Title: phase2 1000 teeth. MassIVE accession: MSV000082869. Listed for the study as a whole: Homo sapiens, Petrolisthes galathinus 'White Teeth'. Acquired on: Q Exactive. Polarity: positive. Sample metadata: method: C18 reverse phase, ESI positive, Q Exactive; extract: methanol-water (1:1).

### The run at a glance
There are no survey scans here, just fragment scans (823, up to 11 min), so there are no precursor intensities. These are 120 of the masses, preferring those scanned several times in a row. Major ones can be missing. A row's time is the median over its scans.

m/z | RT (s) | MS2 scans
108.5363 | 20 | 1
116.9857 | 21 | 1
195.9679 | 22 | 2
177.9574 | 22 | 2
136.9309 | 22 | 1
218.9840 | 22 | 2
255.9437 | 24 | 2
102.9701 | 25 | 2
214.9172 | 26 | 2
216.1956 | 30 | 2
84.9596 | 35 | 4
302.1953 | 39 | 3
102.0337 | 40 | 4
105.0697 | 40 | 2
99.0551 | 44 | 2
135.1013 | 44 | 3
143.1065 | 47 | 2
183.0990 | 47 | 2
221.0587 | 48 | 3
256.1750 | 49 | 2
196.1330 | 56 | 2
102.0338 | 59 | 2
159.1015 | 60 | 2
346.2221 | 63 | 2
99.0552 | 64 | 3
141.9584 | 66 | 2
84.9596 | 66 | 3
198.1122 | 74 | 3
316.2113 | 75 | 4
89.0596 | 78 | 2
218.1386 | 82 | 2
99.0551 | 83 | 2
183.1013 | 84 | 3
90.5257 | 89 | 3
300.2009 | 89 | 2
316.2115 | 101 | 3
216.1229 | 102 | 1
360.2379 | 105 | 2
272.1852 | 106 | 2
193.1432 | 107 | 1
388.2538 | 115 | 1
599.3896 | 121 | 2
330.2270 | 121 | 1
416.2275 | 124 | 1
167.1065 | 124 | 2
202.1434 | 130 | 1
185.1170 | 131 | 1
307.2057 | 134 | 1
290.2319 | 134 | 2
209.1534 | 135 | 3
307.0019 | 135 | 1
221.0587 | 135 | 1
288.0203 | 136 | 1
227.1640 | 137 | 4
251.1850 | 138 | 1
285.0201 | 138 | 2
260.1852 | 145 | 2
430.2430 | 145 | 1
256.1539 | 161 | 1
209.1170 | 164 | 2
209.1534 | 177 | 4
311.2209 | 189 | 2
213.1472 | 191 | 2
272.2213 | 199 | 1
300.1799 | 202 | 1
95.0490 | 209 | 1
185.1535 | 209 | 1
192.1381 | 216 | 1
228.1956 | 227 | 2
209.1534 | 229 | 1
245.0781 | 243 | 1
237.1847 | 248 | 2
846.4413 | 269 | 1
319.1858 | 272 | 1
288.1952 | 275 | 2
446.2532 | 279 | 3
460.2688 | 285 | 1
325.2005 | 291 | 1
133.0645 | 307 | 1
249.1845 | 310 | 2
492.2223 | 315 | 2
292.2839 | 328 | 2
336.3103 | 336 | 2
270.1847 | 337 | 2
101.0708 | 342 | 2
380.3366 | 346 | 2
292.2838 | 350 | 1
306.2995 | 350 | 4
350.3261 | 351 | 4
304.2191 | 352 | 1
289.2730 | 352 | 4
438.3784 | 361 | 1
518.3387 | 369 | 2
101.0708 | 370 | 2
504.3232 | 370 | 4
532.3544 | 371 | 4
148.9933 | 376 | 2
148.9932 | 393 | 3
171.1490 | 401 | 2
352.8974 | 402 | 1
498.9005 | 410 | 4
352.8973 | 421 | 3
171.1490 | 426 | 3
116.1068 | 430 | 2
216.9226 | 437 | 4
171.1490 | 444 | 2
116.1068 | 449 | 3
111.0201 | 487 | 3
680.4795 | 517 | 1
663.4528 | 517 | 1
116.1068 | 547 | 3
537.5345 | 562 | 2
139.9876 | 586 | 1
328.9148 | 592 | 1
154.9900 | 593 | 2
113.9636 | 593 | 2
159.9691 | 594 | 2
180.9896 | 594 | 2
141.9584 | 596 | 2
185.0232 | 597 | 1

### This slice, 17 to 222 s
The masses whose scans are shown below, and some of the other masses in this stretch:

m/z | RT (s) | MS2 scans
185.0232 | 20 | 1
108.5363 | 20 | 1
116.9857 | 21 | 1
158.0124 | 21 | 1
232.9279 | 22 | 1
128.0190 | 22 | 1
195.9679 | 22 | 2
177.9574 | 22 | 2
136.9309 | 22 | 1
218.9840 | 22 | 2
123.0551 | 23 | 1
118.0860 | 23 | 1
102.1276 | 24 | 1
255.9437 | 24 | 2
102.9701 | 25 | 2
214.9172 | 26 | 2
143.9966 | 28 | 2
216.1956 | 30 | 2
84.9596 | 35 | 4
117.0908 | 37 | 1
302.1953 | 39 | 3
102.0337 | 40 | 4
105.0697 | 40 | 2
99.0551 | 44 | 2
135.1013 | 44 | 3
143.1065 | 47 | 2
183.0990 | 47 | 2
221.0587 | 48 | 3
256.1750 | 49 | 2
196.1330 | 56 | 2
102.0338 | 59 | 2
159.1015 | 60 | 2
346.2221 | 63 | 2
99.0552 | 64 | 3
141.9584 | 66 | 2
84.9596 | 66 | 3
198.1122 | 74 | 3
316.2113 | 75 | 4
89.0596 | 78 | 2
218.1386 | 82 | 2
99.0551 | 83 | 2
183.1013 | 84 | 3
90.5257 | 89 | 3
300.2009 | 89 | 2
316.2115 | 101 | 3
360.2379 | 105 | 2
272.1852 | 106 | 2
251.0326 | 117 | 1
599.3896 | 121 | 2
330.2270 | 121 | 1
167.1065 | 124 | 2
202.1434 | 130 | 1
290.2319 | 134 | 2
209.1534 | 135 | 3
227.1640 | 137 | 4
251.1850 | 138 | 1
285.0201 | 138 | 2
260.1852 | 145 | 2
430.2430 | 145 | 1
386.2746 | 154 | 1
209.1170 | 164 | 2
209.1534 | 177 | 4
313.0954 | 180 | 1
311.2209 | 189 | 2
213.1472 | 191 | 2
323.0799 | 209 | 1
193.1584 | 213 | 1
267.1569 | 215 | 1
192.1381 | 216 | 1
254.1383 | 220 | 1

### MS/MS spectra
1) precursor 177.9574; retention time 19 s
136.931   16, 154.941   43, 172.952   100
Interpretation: Likely inorganic or metal-containing ion. Confidence 0.80.

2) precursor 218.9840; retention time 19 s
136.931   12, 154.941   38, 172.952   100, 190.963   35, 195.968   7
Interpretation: Likely inorganic or metal-containing ion. Confidence 0.80.

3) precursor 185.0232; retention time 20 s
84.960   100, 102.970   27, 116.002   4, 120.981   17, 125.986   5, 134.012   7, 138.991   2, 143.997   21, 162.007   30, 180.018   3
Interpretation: Likely calcium adduct ion: CaC5H9N2O3+. Confidence 0.93.

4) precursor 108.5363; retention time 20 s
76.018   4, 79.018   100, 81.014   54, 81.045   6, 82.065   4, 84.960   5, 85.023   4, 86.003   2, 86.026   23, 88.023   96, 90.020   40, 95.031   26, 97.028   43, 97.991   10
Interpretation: No formula scored well. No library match.

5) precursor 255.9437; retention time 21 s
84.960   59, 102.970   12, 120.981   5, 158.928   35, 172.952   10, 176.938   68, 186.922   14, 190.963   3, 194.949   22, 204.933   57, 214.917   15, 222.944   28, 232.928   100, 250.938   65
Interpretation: Likely inorganic or metal-containing ion. Confidence 0.80.

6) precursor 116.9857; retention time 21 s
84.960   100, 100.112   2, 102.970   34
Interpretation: Likely inorganic or metal-containing ion. Confidence 0.65.

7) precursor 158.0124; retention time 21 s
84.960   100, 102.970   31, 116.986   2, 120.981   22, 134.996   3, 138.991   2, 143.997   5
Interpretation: Likely calcium adduct ion: CaC4H8NO3+. Confidence 0.67.

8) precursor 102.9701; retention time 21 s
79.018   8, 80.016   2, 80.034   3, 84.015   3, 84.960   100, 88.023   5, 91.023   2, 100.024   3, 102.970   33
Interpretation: Losses from the precursor: H2O to 84.960. No formula scored well. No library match.

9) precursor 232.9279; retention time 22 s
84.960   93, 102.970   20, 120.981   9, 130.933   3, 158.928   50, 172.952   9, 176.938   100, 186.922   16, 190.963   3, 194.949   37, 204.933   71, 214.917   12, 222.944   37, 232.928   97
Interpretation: Likely inorganic or metal-containing ion. Confidence 0.80.

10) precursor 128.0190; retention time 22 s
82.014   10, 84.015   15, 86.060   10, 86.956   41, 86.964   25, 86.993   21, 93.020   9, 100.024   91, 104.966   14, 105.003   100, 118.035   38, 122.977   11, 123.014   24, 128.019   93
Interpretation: Likely magnesium adduct ion: MgC3H6NO3+. Confidence 0.73.

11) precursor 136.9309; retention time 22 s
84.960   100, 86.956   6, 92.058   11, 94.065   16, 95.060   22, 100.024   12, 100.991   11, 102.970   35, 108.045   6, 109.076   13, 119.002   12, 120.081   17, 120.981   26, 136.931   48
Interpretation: No formula scored well. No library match.

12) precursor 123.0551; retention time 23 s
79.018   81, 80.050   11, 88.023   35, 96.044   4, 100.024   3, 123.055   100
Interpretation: Losses from the precursor: HNCO to 80.050. Likely Nicotinamide, NC(=O)c1cccnc1 (C6H6N2O, [M+H]+). Confidence 0.71. Class: Pyridines and derivatives.
Structure candidates for C6H6N2O [M+H]+, most likely first: Nicotinamide, NC(=O)c1cccnc1, p=71%; none of these, p=29%

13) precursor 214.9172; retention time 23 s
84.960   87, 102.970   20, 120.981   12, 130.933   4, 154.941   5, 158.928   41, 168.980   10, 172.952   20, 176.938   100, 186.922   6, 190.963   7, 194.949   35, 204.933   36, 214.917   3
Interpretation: Likely inorganic or metal-containing ion. Confidence 0.80.

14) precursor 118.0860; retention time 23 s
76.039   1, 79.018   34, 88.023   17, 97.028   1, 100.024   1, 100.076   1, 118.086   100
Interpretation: Ion formula C5H12NO2+; adduct and structure open.

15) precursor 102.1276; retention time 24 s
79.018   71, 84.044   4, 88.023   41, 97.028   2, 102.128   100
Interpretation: Best ion formula, uncertain: C6H16N+. Some main peaks are unassigned, so the spectrum may be mixed.

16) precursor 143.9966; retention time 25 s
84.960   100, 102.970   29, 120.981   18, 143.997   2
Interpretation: Likely calcium adduct ion: CaC4H5N2Na+. Confidence 0.80.

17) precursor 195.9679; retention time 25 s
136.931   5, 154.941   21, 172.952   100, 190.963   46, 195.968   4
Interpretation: Likely inorganic or metal-containing ion. Confidence 0.80.

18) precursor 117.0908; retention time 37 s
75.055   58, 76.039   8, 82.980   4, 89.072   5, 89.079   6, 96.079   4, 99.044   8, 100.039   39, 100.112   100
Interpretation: Ion formula C6H13O2+; adduct and structure open. This scan alone may not settle the call. Some main peaks are unassigned, so the spectrum may be mixed.

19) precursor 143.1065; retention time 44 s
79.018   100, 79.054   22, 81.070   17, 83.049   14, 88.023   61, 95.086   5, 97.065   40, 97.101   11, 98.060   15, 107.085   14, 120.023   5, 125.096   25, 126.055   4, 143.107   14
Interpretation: Losses from the precursor: H2O to 125.096, 2 H2O to 107.085, CH2O2 to 97.101, C2H6O to 97.065. C8H15O2+; most likely C8H14O2 as [M+H]+. No structure assigned. Some main peaks are unassigned, so the spectrum may be mixed.

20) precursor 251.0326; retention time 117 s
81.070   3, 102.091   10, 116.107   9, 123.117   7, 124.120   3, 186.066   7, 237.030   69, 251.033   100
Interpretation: No formula scored well. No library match.

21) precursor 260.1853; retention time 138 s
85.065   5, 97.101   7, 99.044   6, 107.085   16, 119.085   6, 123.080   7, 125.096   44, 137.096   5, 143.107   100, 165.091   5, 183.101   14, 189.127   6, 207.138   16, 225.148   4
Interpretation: C13H26NO4+; most likely C13H22O4 as [M+NH4]+. No structure assigned. Confidence 0.88.

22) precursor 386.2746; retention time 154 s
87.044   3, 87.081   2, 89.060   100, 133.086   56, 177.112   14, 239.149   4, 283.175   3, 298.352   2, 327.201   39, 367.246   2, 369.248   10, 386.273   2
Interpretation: Losses from the precursor: C3H9N to 327.201. [M+NH4]+ of C17H36O8; best candidate, uncertain: CC(C)OCCOCCOCCOCCOCCOCCOCCO. Confidence 0.52. Class: Organooxygen compounds.
Structure candidates for C17H36O8 [M+NH4]+, most likely first: CC(C)OCCOCCOCCOCCOCCOCCOCCO, p=52%; none of these, p=48%

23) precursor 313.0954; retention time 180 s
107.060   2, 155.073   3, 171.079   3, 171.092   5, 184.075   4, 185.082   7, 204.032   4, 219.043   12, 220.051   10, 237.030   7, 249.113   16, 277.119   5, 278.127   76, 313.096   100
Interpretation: Best ion formula, uncertain: C15H14ClN6+. Confidence 0.71.

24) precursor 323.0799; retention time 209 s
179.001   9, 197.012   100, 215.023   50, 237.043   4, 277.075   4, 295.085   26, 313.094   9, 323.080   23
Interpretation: Likely metal adduct ion. Confidence 0.71.

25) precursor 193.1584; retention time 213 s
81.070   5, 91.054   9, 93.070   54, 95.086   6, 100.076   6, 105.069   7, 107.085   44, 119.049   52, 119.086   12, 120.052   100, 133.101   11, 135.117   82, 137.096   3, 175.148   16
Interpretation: Losses from the precursor: H2O to 175.148. Ion formula C13H21O+; adduct and structure open. Confidence 1.00.

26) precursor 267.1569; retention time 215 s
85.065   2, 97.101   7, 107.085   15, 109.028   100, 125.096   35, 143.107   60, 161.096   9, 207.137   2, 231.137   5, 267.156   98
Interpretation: Low-mass fragments fit 143.107 C8H15O2+, 97.101 C7H13+. No formula scored well. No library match.

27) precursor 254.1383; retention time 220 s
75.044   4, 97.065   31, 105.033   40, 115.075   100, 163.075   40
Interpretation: C13H20NO4+; most likely C13H16O4 as [M+NH4]+. No structure assigned. Confidence 0.96. Class: Benzene and substituted derivatives.

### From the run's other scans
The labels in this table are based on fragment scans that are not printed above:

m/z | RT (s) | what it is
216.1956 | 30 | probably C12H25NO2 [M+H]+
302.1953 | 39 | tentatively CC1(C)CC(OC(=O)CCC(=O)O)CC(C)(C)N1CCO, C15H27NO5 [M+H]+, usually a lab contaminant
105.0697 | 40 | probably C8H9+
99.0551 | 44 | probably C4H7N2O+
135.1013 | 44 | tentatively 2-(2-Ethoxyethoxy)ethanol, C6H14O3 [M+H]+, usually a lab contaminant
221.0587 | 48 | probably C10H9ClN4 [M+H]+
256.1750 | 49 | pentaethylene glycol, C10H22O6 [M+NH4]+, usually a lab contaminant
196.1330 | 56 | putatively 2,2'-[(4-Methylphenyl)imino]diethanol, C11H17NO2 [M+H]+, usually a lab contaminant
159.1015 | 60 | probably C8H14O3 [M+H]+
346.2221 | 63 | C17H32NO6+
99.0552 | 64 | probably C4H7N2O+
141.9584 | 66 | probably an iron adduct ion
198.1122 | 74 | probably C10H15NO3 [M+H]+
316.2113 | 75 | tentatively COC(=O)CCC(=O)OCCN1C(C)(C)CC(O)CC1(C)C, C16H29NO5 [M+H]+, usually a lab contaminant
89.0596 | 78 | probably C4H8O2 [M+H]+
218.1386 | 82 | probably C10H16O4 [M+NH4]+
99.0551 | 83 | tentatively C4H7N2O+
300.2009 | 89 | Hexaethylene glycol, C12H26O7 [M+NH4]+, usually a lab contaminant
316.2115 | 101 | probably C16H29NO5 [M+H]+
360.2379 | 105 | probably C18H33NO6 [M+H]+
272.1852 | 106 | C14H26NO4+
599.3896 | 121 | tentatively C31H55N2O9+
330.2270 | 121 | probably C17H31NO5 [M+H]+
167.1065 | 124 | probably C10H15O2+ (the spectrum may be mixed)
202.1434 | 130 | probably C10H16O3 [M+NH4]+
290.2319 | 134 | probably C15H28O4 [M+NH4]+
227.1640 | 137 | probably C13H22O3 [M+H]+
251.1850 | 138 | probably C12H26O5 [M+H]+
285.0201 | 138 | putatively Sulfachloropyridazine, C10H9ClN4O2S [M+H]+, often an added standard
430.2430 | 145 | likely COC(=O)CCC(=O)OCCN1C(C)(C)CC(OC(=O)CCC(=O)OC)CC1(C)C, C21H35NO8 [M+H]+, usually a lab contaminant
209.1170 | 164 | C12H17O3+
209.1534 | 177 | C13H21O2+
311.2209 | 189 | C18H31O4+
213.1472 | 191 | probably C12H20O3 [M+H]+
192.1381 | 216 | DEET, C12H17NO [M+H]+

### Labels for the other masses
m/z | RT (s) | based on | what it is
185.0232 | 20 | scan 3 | probably a calcium adduct ion
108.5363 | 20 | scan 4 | not assigned
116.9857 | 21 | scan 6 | probably an inorganic or metal-containing ion
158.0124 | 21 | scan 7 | probably a calcium adduct ion
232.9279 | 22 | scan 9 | probably an inorganic or metal-containing ion
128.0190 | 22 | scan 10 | probably a magnesium adduct ion
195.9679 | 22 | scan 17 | probably an inorganic or metal-containing ion
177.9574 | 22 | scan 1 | probably an inorganic or metal-containing ion
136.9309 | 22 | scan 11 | not assigned
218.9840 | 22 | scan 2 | probably an inorganic or metal-containing ion
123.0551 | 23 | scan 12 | likely Nicotinamide, C6H6N2O [M+H]+
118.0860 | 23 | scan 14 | probably C5H12NO2+
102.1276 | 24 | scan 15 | tentatively C6H16N+ (the spectrum may be mixed)
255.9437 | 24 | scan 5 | probably an inorganic or metal-containing ion
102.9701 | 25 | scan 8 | not assigned
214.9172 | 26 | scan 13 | probably an inorganic or metal-containing ion
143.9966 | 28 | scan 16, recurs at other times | probably a calcium adduct ion (perhaps background, or a peak's tail)
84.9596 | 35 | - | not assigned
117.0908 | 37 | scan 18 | probably C6H13O2+ (the spectrum may be mixed)
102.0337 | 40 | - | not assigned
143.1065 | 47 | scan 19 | probably C8H14O2 [M+H]+ (the spectrum may be mixed)
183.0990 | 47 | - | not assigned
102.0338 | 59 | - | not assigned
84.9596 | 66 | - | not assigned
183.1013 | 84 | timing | probably [M+H-H2O]+ of the molecule that gives 218.1386 (C10H16O4)
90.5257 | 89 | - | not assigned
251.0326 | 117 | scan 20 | not assigned
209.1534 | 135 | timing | probably [M+H-H2O]+ of the molecule that gives 227.1640 (C13H22O3)
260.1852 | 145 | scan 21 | probably C13H22O4 [M+NH4]+
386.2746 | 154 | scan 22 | tentatively CC(C)OCCOCCOCCOCCOCCOCCOCCO, C17H36O8 [M+NH4]+, usually a lab contaminant
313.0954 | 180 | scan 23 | tentatively C15H14ClN6+
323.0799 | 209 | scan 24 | probably a metal adduct ion
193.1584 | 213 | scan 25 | C13H21O+
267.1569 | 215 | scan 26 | not assigned
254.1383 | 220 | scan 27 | probably C13H16O4 [M+NH4]+

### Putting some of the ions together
- At 82 s, 2 masses probably come from one molecule, C10H16O4: 218.1386 [M+NH4]+ and 183.1013 [M+H-H2O]+.
- At 137 s, 2 masses probably come from one molecule, C13H22O3: 227.1640 [M+H]+ and 209.1534 [M+H-H2O]+.